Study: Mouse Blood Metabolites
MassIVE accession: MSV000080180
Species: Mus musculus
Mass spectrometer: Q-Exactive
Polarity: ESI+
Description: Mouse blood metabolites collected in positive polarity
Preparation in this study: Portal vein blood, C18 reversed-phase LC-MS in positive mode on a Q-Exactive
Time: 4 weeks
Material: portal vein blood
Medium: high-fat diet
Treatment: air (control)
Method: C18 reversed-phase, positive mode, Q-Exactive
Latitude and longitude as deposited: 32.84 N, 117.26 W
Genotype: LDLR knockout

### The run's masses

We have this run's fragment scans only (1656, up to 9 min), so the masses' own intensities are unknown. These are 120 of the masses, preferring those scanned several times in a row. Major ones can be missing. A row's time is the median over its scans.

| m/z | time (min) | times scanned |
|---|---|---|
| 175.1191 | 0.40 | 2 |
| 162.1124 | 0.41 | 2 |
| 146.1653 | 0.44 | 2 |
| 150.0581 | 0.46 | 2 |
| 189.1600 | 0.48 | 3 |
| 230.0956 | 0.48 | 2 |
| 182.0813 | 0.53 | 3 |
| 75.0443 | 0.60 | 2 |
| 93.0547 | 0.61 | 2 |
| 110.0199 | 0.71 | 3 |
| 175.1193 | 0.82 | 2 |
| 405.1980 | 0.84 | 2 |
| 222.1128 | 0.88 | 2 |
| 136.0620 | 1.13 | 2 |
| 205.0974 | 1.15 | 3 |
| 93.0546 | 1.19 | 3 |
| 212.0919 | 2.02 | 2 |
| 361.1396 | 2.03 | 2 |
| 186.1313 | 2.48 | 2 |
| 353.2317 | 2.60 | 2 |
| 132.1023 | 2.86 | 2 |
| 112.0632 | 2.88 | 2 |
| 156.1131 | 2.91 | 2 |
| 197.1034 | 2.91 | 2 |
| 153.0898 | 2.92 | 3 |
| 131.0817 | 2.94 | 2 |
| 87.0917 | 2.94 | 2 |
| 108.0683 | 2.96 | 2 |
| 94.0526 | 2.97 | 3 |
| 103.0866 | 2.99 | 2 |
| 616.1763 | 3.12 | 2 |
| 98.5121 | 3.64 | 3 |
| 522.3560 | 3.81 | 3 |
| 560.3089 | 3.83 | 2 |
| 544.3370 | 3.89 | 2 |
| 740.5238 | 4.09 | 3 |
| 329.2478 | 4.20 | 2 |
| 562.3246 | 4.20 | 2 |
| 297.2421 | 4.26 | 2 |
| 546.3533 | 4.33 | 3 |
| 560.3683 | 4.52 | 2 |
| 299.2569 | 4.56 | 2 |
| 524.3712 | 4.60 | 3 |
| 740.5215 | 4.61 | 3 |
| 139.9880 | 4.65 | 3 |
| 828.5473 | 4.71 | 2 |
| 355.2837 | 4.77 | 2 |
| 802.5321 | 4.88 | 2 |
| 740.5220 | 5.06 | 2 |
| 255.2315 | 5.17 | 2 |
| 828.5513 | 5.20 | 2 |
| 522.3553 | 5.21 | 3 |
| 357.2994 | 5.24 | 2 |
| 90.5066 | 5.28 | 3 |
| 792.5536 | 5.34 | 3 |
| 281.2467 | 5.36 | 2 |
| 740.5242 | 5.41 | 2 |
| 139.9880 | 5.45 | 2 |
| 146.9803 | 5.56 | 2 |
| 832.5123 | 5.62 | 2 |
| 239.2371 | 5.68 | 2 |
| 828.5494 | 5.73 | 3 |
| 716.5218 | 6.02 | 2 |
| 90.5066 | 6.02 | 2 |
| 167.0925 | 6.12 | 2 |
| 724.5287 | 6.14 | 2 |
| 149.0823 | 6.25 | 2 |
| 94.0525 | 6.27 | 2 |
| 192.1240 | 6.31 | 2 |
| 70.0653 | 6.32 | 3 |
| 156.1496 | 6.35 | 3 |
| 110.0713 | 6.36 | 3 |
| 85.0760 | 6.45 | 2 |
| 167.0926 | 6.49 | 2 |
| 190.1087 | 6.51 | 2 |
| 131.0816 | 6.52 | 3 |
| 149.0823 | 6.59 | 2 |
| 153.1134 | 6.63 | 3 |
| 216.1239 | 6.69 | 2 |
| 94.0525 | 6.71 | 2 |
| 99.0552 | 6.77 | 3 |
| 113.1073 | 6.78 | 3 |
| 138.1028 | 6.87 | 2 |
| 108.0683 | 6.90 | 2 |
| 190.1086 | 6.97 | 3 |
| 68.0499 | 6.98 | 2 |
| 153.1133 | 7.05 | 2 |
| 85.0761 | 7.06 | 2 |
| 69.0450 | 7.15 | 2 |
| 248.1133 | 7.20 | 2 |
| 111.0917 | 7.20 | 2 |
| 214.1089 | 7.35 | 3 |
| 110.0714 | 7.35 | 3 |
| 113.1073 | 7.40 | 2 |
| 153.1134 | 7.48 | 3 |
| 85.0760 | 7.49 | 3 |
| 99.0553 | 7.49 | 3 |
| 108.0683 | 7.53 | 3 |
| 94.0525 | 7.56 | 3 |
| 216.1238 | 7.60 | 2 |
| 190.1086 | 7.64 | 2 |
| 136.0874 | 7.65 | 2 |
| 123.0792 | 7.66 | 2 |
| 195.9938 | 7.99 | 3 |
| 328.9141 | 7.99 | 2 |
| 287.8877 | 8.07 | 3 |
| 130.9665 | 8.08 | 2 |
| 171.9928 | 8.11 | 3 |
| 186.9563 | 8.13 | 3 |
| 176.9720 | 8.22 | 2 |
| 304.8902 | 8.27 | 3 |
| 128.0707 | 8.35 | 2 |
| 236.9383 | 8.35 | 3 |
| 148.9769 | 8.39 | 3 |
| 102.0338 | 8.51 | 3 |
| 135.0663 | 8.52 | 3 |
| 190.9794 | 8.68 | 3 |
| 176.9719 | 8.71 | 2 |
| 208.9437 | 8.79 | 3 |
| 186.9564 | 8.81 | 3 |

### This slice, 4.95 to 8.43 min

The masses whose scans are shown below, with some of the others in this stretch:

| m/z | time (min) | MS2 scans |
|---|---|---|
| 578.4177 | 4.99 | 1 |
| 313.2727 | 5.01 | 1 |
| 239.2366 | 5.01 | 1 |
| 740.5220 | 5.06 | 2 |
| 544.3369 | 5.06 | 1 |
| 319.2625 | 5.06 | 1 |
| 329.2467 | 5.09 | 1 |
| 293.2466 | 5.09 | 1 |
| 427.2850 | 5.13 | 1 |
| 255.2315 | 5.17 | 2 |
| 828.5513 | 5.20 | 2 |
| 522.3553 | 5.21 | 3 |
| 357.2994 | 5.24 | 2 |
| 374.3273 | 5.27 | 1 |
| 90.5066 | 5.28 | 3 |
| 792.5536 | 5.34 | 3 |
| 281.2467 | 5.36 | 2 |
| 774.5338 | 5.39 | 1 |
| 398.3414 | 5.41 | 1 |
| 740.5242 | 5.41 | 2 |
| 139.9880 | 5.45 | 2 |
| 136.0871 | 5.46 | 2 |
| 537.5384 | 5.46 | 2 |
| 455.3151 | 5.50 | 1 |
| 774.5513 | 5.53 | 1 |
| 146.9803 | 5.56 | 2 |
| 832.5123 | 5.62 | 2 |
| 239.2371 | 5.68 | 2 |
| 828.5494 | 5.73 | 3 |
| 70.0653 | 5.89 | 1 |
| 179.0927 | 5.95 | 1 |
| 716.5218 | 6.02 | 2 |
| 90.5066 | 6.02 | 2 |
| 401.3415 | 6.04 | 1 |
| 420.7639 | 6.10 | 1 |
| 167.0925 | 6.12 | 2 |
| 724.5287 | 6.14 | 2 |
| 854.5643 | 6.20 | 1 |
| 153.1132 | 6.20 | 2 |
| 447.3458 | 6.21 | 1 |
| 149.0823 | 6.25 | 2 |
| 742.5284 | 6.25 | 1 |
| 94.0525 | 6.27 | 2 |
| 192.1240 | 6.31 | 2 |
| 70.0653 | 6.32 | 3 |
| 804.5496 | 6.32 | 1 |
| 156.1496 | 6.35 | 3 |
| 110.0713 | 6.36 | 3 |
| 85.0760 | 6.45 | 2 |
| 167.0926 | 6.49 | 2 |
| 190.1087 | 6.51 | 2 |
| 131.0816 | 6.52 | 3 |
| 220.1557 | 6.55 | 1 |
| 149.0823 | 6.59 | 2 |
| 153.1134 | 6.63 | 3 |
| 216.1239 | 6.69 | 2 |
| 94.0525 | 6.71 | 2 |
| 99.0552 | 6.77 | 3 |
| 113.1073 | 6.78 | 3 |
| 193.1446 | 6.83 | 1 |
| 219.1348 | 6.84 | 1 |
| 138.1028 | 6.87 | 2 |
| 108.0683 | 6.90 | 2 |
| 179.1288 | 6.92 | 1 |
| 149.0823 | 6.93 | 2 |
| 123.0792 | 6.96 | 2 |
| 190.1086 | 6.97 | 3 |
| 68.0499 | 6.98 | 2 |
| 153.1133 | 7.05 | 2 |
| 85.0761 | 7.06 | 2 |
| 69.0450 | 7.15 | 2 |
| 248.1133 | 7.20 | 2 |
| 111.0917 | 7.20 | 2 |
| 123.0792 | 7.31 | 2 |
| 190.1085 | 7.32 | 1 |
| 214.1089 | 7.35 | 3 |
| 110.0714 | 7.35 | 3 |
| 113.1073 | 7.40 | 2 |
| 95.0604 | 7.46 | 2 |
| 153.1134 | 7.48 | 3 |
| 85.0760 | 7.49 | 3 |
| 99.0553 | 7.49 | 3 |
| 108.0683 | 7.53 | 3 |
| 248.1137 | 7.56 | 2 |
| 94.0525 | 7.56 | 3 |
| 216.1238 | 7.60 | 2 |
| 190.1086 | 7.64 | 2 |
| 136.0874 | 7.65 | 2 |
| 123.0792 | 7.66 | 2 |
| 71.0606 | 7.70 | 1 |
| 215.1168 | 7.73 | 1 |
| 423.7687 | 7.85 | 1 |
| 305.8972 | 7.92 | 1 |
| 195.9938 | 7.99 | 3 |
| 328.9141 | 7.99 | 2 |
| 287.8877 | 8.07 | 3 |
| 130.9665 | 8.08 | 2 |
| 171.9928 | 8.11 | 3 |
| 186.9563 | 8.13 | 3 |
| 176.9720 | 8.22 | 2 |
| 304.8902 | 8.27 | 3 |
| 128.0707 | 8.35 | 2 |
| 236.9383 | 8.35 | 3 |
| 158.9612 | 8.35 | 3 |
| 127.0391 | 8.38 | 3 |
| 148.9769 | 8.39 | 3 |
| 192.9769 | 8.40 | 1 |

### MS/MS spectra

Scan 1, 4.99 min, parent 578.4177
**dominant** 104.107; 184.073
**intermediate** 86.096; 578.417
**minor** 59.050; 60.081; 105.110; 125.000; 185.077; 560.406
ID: lysophosphatidylcholine; LPC 22:1; C30H60NO7P; [M+H]+.
Peak assignments: 59.050: C3H7O+ | 60.081: C3H10N+ | 86.096: C5H12N+ | 104.107: C5H14NO+ | 125.000: C2H6O4P+ | 184.073: C5H15NO4P+ | 578.417: C30H61NO7P+ precursor

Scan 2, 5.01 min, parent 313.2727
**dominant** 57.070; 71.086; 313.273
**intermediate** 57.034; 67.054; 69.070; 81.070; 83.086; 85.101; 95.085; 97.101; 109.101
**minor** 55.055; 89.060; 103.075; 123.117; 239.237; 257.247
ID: Ion formula C19H37O3+; adduct and structure open.
Peak assignments: 55.055: C4H7+ | 57.034: C3H5O+ | 57.070: C4H9+ | 67.054: C5H7+ | 69.070: C5H9+ | 71.086: C5H11+ | 81.070: C6H9+ | 83.086: C6H11+ | 85.101: C6H13+ | 95.085: C7H11+ | 97.101: C7H13+ | 103.075: C5H11O2+ | 109.101: C8H13+ | 123.117: C9H15+ | 239.237: C16H31O+ (loss of C3H6O2) | 257.247: C16H33O2+ (loss of C3H4O) | 313.273: C19H37O3+ precursor

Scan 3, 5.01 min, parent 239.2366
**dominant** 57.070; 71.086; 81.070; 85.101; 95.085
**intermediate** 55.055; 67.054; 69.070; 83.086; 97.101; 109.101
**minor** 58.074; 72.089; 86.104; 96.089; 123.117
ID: Ion formula C16H31O+; adduct and structure open.
Peak assignments: 55.055: C4H7+ | 57.070: C4H9+ | 67.054: C5H7+ | 69.070: C5H9+ | 71.086: C5H11+ | 81.070: C6H9+ | 83.086: C6H11+ | 85.101: C6H13+ | 95.085: C7H11+ | 97.101: C7H13+ | 109.101: C8H13+ | 123.117: C9H15+

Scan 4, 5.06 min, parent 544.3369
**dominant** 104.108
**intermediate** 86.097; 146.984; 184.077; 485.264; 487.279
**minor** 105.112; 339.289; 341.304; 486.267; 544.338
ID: LPC 18:1, C26H52NO7P, [M+Na]+ (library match).
Peak assignments: 86.097: C5H12N+ | 146.984: C4H4O4P+ | 485.264: C23H43NaO7P+ (loss of C3H9N) | 544.338: C26H52NNaO7P+ precursor

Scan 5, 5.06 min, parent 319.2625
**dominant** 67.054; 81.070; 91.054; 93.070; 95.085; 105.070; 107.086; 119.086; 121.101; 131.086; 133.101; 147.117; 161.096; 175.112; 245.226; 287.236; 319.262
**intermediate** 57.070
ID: Ion formula C21H35O2+; adduct and structure open.
Peak assignments: 57.070: C4H9+ | 67.054: C5H7+ | 81.070: C6H9+ | 91.054: C7H7+ | 93.070: C7H9+ | 95.085: C7H11+ | 105.070: C8H9+ | 107.086: C8H11+ | 119.086: C9H11+ | 121.101: C9H13+ | 131.086: C10H11+ | 133.101: C10H13+ | 147.117: C11H15+ | 161.096: C11H13O+ | 175.112: C12H15O+ | 245.226: C18H29+ (loss of C3H6O2) | 287.236: C20H31O+ (loss of CH4O) | 319.262: C21H35O2+ precursor

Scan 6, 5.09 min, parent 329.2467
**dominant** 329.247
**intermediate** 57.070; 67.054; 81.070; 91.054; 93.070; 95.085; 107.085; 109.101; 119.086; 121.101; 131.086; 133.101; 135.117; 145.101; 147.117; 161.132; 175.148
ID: Ion formula C22H33O2+; adduct and structure open.
Peak assignments: 57.070: C4H9+ | 67.054: C5H7+ | 81.070: C6H9+ | 91.054: C7H7+ | 93.070: C7H9+ | 95.085: C7H11+ | 107.085: C8H11+ | 109.101: C8H13+ | 119.086: C9H11+ | 121.101: C9H13+ | 131.086: C10H11+ | 133.101: C10H13+ | 135.117: C10H15+ | 145.101: C11H13+ | 147.117: C11H15+ | 161.132: C12H17+ | 175.148: C13H19+ | 329.247: C22H33O2+ precursor

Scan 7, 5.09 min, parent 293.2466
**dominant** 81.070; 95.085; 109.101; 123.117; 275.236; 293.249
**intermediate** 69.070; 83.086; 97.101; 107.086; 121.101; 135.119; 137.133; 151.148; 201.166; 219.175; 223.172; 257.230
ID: C19H33O2+; most likely C19H32O2 as [M+H]+. No structure assigned.
Peak assignments: 69.070: C5H9+ | 81.070: C6H9+ | 83.086: C6H11+ | 95.085: C7H11+ | 97.101: C7H13+ | 107.086: C8H11+ | 109.101: C8H13+ | 121.101: C9H13+ | 123.117: C9H15+ | 137.133: C10H17+ | 151.148: C11H19+ | 219.175: C15H23O+ (loss of C4H10O) | 275.236: C19H31O+ (loss of H2O) | 293.249: C19H33O2+ precursor

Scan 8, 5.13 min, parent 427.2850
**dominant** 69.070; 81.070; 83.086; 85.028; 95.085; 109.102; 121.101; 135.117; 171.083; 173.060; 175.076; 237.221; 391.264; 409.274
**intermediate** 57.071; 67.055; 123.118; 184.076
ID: Mass differences fit H2O to 409.274, 2 H2O to 391.264. By mass alone: 135.117 C10H15+, 121.101 C9H13+, 109.102 C8H13+, 95.085 C7H11+, 85.028 C4H5O2+, 83.086 C6H11+, 81.070 C6H9+, 69.070 C5H9+, 67.055 C5H7+, 57.071 C4H9+. Formula: undetermined. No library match.

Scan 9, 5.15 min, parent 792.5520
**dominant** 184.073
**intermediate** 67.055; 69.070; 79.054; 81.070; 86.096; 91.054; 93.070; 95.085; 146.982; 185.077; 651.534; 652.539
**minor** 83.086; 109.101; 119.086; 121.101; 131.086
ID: Tentative composition C45H79NO8P+.
Peak assignments: 67.055: C5H7+ | 69.070: C5H9+ | 79.054: C6H7+ | 81.070: C6H9+ | 83.086: C6H11+ | 86.096: C5H12N+ | 91.054: C7H7+ | 93.070: C7H9+ | 95.085: C7H11+ | 109.101: C8H13+ | 119.086: C9H11+ | 121.101: C9H13+ | 131.086: C10H11+ | 184.073: C5H15NO4P+ | 651.534: C43H71O4+

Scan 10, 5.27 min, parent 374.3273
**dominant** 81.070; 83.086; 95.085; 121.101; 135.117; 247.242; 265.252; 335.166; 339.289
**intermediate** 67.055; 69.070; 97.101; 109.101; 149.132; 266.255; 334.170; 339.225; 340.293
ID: Ion formula C21H44NO4+; adduct and structure open. Likely class: Glycerolipids.
Peak assignments: 67.055: C5H7+ | 69.070: C5H9+ | 81.070: C6H9+ | 83.086: C6H11+ | 95.085: C7H11+ | 97.101: C7H13+ | 109.101: C8H13+ | 121.101: C9H13+ | 135.117: C10H15+ | 149.132: C11H17+ | 247.242: C18H31+ | 265.252: C18H33O+ | 339.289: C21H39O3+ (loss of H2O + NH3)

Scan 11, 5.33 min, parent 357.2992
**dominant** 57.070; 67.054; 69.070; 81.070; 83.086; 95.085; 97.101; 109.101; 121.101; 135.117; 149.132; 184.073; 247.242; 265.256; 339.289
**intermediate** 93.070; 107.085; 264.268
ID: MG 18:1, C21H40O4, [M+H]+ (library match).
Peak assignments: 57.070: C4H9+ | 67.054: C5H7+ | 69.070: C5H9+ | 81.070: C6H9+ | 83.086: C6H11+ | 93.070: C7H9+ | 95.085: C7H11+ | 97.101: C7H13+ | 107.085: C8H11+ | 109.101: C8H13+ | 121.101: C9H13+ | 135.117: C10H15+ | 149.132: C11H17+ | 247.242: C18H31+ | 339.289: C21H39O3+ (loss of H2O)

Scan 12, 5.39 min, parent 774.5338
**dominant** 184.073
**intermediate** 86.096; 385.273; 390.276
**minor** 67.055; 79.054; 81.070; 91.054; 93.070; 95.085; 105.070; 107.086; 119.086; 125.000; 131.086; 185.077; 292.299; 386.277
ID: By mass alone: 95.085 C7H11+, 93.070 C7H9+, 91.054 C7H7+, 86.096 C5H12N+, 81.070 C6H9+, 79.054 C6H7+, 67.055 C5H7+. Formula: undetermined. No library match.

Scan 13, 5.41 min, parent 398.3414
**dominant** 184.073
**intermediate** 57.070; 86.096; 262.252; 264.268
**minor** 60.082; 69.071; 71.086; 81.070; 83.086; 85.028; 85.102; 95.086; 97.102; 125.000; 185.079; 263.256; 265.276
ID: By mass alone: 95.086 C7H11+, 86.096 C5H12N+, 85.102 C6H13+, 85.028 C4H5O2+, 71.086 C5H11+, 57.070 C4H9+. Formula: undetermined. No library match.

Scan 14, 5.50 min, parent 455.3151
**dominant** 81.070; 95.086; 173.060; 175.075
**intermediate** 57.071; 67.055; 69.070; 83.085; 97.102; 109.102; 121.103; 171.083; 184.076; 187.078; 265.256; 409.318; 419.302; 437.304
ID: Mass differences fit H2O to 437.304. By mass alone: 109.102 C8H13+, 97.102 C7H13+, 95.086 C7H11+, 83.085 C6H11+, 81.070 C6H9+, 69.070 C5H9+, 67.055 C5H7+, 57.071 C4H9+. Formula: undetermined. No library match.

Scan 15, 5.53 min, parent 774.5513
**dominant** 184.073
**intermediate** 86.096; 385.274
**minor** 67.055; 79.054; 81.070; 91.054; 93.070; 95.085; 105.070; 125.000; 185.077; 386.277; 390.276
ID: By mass alone: 86.096 C5H12N+, 67.055 C5H7+. Formula: undetermined. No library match.

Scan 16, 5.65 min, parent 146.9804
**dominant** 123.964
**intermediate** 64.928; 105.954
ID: Likely magnesium adduct ion: MgC2H4N2O2Cl+.

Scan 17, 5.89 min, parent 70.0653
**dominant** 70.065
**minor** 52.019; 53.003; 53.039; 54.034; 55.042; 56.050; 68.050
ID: C4H8N+; most likely C4H7N as [M+H]+. No structure assigned.
Candidates for C4H7N [M+H]+, with the chance of each: 1-Pyrroline, C1=NCCC1, p=15% | 2-methylcyclopropan-1-imine, CC1CC1=N, p=4% | other, p=81%
Peak assignments: 53.039: C4H5+ (loss of NH3) | 54.034: C3H4N+ (loss of CH4) | 56.050: C3H6N+ (loss of CH2) | 70.065: C4H8N+ precursor

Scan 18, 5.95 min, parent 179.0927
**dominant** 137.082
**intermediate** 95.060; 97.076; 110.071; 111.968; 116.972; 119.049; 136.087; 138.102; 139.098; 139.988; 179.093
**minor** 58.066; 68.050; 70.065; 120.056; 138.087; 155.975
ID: C8H11N4O+; most likely C8H10N4O as [M+H]+. No structure assigned.
Peak assignments: 58.066: C3H8N+ | 68.050: C4H6N+ | 70.065: C4H8N+ | 95.060: C5H7N2+ (loss of C3H4N2O) | 97.076: C5H9N2+ (loss of C3H2N2O) | 110.071: C5H8N3+ (loss of C3H3NO) | 120.056: C6H6N3+ (loss of C2H5NO) | 136.087: C7H10N3+ (loss of HNCO) | 137.082: C6H9N4+ (loss of C2H2O) | 179.093: C8H11N4O+ precursor

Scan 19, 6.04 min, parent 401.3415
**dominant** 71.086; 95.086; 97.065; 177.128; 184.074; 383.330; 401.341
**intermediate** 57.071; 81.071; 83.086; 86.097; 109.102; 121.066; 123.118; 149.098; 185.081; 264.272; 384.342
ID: Mass differences fit H2O to 383.330. By mass alone: 121.066 C8H9O+, 95.086 C7H11+, 86.097 C5H12N+, 83.086 C6H11+, 81.071 C6H9+, 71.086 C5H11+, 57.071 C4H9+. Formula: undetermined. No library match.

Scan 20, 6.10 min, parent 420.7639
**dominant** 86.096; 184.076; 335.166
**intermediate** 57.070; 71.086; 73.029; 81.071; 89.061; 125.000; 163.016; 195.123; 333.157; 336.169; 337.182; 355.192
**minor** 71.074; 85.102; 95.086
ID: By mass alone: 95.086 C7H11+, 89.061 C4H9O2+, 86.096 C5H12N+, 85.102 C6H13+, 81.071 C6H9+, 73.029 C3H5O2+, 71.086 C5H11+, 57.070 C4H9+. Formula: undetermined. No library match.

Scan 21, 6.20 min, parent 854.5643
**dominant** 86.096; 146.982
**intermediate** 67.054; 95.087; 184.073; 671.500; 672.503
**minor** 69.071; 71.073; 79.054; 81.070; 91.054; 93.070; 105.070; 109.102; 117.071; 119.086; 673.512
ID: C48H82NNaO8P+; most likely C48H82NO8P as [M+Na]+. No structure assigned.
Peak assignments: 67.054: C5H7+ | 69.071: C5H9+ | 79.054: C6H7+ | 81.070: C6H9+ | 86.096: C5H12N+ | 91.054: C7H7+ | 93.070: C7H9+ | 95.087: C7H11+ | 105.070: C8H9+ | 119.086: C9H11+ | 146.982: C2H5NaO4P+

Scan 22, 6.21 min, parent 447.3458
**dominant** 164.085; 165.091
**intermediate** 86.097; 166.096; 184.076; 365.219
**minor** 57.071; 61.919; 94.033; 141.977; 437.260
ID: Tentative composition C28H47O4+. This scan alone may not settle the call.
Peak assignments: 57.071: C4H9+ | 165.091: C10H13O2+

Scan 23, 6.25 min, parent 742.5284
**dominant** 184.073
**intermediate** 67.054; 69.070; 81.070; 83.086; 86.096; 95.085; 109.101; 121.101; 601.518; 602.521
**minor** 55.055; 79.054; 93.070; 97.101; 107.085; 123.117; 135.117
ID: By mass alone: 135.117 C10H15+, 123.117 C9H15+, 121.101 C9H13+, 109.101 C8H13+, 107.085 C8H11+, 97.101 C7H13+, 95.085 C7H11+, 93.070 C7H9+, 86.096 C5H12N+, 83.086 C6H11+, 81.070 C6H9+, 69.070 C5H9+, 67.054 C5H7+, 55.055 C4H7+. Formula: undetermined. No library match.

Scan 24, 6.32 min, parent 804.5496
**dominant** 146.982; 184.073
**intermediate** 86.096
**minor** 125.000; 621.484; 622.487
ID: Tentative composition C44H80NNaO8P+.
Peak assignments: 86.096: C5H12N+ | 146.982: C2H5NaO4P+

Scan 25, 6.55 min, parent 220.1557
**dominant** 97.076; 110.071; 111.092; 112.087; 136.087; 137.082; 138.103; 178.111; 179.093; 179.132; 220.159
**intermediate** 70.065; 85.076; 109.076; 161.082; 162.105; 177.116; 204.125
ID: Tentative composition C11H18N5+.
Peak assignments: 70.065: C4H8N+ | 85.076: C4H9N2+ | 97.076: C5H9N2+ | 109.076: C6H9N2+ | 110.071: C5H8N3+ | 111.092: C6H11N2+ | 112.087: C5H10N3+ | 136.087: C7H10N3+ (loss of C4H8N2) | 137.082: C6H9N4+ (loss of C5H9N) | 138.103: C7H12N3+ (loss of C4H6N2) | 161.082: C8H9N4+ (loss of C3H9N) | 204.125: C10H14N5+ (loss of CH4)

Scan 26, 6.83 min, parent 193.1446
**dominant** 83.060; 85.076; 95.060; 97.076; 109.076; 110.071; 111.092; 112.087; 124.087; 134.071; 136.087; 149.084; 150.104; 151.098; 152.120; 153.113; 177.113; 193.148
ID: Tentative composition C10H17N4+. The call may need more than this one scan.
Peak assignments: 83.060: C4H7N2+ | 85.076: C4H9N2+ | 95.060: C5H7N2+ (loss of C5H10N2) | 97.076: C5H9N2+ (loss of C5H8N2) | 109.076: C6H9N2+ (loss of C4H8N2) | 110.071: C5H8N3+ (loss of C5H9N) | 111.092: C6H11N2+ (loss of C4H6N2) | 112.087: C5H10N3+ (loss of C5H7N) | 124.087: C6H10N3+ (loss of C4H7N) | 134.071: C7H8N3+ (loss of C3H9N) | 136.087: C7H10N3+ (loss of C3H7N) | 151.098: C7H11N4+ (loss of C3H6) | 153.113: C7H13N4+ (loss of C3H4)

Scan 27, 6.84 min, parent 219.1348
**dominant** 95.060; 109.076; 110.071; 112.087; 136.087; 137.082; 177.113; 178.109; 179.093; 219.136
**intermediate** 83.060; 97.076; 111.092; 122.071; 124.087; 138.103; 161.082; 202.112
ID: Ion formula C10H15N6+; adduct and structure open.
Peak assignments: 83.060: C4H7N2+ | 95.060: C5H7N2+ | 97.076: C5H9N2+ | 109.076: C6H9N2+ | 110.071: C5H8N3+ | 111.092: C6H11N2+ | 112.087: C5H10N3+ | 122.071: C6H8N3+ (loss of C4H7N3) | 124.087: C6H10N3+ (loss of C4H5N3) | 136.087: C7H10N3+ (loss of C3H5N3) | 137.082: C6H9N4+ (loss of C4H6N2) | 138.103: C7H12N3+ (loss of C3H3N3) | 161.082: C8H9N4+ (loss of C2H6N2) | 178.109: C8H12N5+ (loss of C2H3N) | 219.136: C10H15N6+ precursor

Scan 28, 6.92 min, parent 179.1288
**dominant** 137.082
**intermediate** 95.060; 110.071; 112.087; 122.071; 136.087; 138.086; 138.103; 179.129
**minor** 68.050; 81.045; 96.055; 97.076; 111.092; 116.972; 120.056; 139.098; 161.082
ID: C9H15N4+; most likely C9H14N4 as [M+H]+. No structure assigned.
Peak assignments: 68.050: C4H6N+ | 81.045: C4H5N2+ (loss of C5H10N2) | 95.060: C5H7N2+ (loss of C4H8N2) | 96.055: C4H6N3+ (loss of C5H9N) | 97.076: C5H9N2+ (loss of C4H6N2) | 110.071: C5H8N3+ (loss of C4H7N) | 111.092: C6H11N2+ (loss of C3H4N2) | 112.087: C5H10N3+ (loss of C4H5N) | 120.056: C6H6N3+ (loss of C3H9N) | 122.071: C6H8N3+ (loss of C3H7N) | 136.087: C7H10N3+ (loss of C2H5N) | 137.082: C6H9N4+ (loss of C3H6) | 138.103: C7H12N3+ (loss of C2H3N) | 139.098: C6H11N4+ (loss of C3H4) | 179.129: C9H15N4+ precursor

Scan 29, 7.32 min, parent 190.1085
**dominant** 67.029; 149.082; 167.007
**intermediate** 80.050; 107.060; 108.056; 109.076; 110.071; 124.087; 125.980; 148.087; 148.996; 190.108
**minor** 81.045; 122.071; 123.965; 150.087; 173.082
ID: Tentative composition C9H12N5+.
Peak assignments: 67.029: C3H3N2+ | 80.050: C5H6N+ | 81.045: C4H5N2+ | 107.060: C6H7N2+ (loss of C3H5N3) | 108.056: C5H6N3+ (loss of C4H6N2) | 109.076: C6H9N2+ (loss of C3H3N3) | 110.071: C5H8N3+ (loss of C4H4N2) | 122.071: C6H8N3+ (loss of C3H4N2) | 124.087: C6H10N3+ (loss of C3H2N2) | 148.087: C8H10N3+ (loss of CH2N2) | 149.082: C7H9N4+ (loss of C2H3N) | 173.082: C9H9N4+ (loss of NH3) | 190.108: C9H12N5+ precursor

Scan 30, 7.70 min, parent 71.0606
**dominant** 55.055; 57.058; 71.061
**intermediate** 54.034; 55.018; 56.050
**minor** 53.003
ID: C3H7N2+; most likely C3H6N2 as [M+H]+. No structure assigned.

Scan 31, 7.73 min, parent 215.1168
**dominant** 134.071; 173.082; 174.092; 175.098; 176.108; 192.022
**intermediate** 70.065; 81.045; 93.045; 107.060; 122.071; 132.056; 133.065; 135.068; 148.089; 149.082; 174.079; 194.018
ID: By mass alone: 81.045 C4H5N2+, 70.065 C4H8N+. Ranked ion formulas (unconfirmed): C13H15N2O+ 0.29. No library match.

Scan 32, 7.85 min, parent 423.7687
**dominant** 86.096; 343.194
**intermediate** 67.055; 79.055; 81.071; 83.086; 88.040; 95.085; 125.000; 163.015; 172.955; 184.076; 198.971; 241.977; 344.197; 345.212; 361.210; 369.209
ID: By mass alone: 95.085 C7H11+, 88.040 C3H6NO2+, 86.096 C5H12N+, 83.086 C6H11+, 81.071 C6H9+, 79.055 C6H7+, 67.055 C5H7+. Formula: undetermined. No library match.

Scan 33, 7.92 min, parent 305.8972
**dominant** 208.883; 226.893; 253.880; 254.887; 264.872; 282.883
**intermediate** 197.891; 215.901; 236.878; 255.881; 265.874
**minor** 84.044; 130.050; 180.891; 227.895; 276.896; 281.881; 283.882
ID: Likely inorganic or metal-containing ion.

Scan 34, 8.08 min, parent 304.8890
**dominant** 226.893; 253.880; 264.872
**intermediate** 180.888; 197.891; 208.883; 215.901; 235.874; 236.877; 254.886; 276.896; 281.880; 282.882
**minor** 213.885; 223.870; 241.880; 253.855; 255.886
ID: Likely inorganic or metal-containing ion.

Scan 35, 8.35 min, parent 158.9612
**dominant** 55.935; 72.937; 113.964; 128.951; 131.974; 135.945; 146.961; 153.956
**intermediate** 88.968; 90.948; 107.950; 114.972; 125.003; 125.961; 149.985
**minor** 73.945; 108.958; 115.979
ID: Likely inorganic or metal-containing ion.

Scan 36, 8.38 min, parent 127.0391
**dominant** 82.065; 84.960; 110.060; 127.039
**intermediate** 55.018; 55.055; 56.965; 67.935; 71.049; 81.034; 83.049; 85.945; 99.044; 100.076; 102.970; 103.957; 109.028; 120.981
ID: Tentative composition C6H7O3+. The call may need more than this one scan. Much of the strong signal is not assigned to this ion.

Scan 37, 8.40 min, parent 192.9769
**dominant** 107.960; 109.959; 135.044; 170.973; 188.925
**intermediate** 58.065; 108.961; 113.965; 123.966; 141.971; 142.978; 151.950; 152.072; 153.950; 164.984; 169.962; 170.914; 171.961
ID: Likely inorganic or metal-containing ion.

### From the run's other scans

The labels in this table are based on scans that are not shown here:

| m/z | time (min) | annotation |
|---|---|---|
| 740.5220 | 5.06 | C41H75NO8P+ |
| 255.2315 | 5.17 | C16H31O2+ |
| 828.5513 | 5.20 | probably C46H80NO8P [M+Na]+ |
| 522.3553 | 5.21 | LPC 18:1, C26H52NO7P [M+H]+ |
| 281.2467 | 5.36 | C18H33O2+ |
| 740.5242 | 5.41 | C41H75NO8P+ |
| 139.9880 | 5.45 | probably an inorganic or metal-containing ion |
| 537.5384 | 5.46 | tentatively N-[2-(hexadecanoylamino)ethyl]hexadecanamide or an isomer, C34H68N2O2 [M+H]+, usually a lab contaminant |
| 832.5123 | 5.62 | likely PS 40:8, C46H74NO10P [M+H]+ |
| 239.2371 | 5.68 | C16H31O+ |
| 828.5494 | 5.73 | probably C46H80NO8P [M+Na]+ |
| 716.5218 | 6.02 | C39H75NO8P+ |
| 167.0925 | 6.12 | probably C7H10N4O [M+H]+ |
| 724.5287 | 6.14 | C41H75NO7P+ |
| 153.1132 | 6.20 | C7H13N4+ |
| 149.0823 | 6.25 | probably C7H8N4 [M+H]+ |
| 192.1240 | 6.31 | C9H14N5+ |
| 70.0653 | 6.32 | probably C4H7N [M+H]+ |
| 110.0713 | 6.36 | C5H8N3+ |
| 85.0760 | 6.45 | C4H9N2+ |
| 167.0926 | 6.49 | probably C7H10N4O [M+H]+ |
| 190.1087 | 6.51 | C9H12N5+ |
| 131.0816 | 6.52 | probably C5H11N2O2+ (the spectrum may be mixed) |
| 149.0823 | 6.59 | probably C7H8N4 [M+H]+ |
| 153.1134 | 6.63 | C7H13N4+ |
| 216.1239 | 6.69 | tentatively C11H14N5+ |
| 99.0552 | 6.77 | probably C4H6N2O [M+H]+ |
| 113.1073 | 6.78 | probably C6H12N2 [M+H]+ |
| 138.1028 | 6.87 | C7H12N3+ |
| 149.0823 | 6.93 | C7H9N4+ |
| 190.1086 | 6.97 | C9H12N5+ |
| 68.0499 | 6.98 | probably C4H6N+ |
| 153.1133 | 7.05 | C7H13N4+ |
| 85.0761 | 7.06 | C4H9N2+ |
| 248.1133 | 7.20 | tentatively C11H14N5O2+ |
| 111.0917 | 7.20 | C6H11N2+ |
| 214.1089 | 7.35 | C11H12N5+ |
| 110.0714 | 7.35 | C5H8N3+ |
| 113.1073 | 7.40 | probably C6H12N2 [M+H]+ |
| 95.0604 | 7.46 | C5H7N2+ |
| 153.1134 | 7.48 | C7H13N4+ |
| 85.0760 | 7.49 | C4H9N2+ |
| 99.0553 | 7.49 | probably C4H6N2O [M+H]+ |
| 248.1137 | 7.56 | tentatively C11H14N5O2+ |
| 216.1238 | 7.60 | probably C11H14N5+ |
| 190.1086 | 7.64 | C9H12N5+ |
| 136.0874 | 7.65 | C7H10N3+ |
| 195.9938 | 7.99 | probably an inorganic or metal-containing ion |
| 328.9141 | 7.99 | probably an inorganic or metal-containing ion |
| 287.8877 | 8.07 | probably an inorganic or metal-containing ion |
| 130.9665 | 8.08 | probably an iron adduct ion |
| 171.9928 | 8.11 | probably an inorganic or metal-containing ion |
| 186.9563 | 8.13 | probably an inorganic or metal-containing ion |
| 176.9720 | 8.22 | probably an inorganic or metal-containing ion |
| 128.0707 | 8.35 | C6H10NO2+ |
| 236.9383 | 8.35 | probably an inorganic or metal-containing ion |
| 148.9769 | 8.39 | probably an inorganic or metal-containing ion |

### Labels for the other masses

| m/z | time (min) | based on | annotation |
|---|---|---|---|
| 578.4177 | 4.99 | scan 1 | LPC 22:1, C30H60NO7P [M+H]+ |
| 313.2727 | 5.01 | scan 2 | C19H37O3+ |
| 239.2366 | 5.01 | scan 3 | C16H31O+ |
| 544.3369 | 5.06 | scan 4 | putatively LPC 18:1, C26H52NO7P [M+Na]+ |
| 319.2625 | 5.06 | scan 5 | C21H35O2+ |
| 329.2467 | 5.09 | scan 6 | C22H33O2+ |
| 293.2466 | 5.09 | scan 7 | probably C19H32O2 [M+H]+ |
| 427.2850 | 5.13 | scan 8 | unknown |
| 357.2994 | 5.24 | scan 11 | putatively MG 18:1, C21H40O4 [M+H]+ |
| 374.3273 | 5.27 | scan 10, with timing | probably [M+NH4]+ of the molecule that gives 357.2994 (putatively MG 18:1) |
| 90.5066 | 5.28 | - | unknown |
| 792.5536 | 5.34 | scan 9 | tentatively C45H79NO8P+ |
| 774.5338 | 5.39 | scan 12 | unknown |
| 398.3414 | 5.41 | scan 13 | unknown |
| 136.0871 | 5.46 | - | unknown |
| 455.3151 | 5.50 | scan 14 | unknown |
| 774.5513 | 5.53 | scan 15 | unknown |
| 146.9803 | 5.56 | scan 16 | probably a magnesium adduct ion |
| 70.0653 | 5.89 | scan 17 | probably C4H7N [M+H]+ |
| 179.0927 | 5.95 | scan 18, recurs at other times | probably C8H10N4O [M+H]+ (perhaps background, or a peak's tail) |
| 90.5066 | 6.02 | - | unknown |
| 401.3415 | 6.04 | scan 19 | unknown |
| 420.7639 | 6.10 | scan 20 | unknown |
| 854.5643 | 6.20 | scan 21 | probably C48H82NO8P [M+Na]+ |
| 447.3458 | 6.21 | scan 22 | tentatively C28H47O4+ |
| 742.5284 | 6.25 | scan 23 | unknown |
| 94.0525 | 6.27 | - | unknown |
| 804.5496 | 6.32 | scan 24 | tentatively C44H80NNaO8P+ |
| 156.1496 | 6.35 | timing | probably [2M+NH4]+ of the molecule that gives 70.0653 (C4H7N) |
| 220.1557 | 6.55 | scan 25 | tentatively C11H18N5+ |
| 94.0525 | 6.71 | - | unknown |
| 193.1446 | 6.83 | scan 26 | tentatively C10H17N4+ |
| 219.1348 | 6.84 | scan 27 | C10H15N6+ |
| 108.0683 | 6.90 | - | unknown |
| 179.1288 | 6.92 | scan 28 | probably C9H14N4 [M+H]+ |
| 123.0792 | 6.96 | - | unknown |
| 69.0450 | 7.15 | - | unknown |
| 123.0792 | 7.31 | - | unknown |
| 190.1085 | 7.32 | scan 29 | tentatively C9H12N5+ |
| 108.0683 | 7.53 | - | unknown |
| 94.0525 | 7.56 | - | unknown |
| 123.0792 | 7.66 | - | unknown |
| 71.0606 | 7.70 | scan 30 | probably C3H6N2 [M+H]+ |
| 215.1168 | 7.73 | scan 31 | unknown |
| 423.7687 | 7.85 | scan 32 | unknown |
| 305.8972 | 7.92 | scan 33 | probably an inorganic or metal-containing ion |
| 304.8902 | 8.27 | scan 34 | probably an inorganic or metal-containing ion |
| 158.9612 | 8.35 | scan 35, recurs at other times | probably an inorganic or metal-containing ion (perhaps background, or a peak's tail) |
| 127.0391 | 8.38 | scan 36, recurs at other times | tentatively C6H7O3+ (the spectrum may be mixed) (perhaps background, or a peak's tail) |
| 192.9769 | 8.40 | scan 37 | probably an inorganic or metal-containing ion |

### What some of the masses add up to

- At 5.24 min, 2 masses probably come from one molecule, putatively MG 18:1 (C21H40O4): 357.2994 [M+H]+ and 374.3273 [M+NH4]+.
- At 6.32 min, 2 masses probably come from one molecule, C4H7N: 70.0653 [M+H]+ and 156.1496 [2M+NH4]+.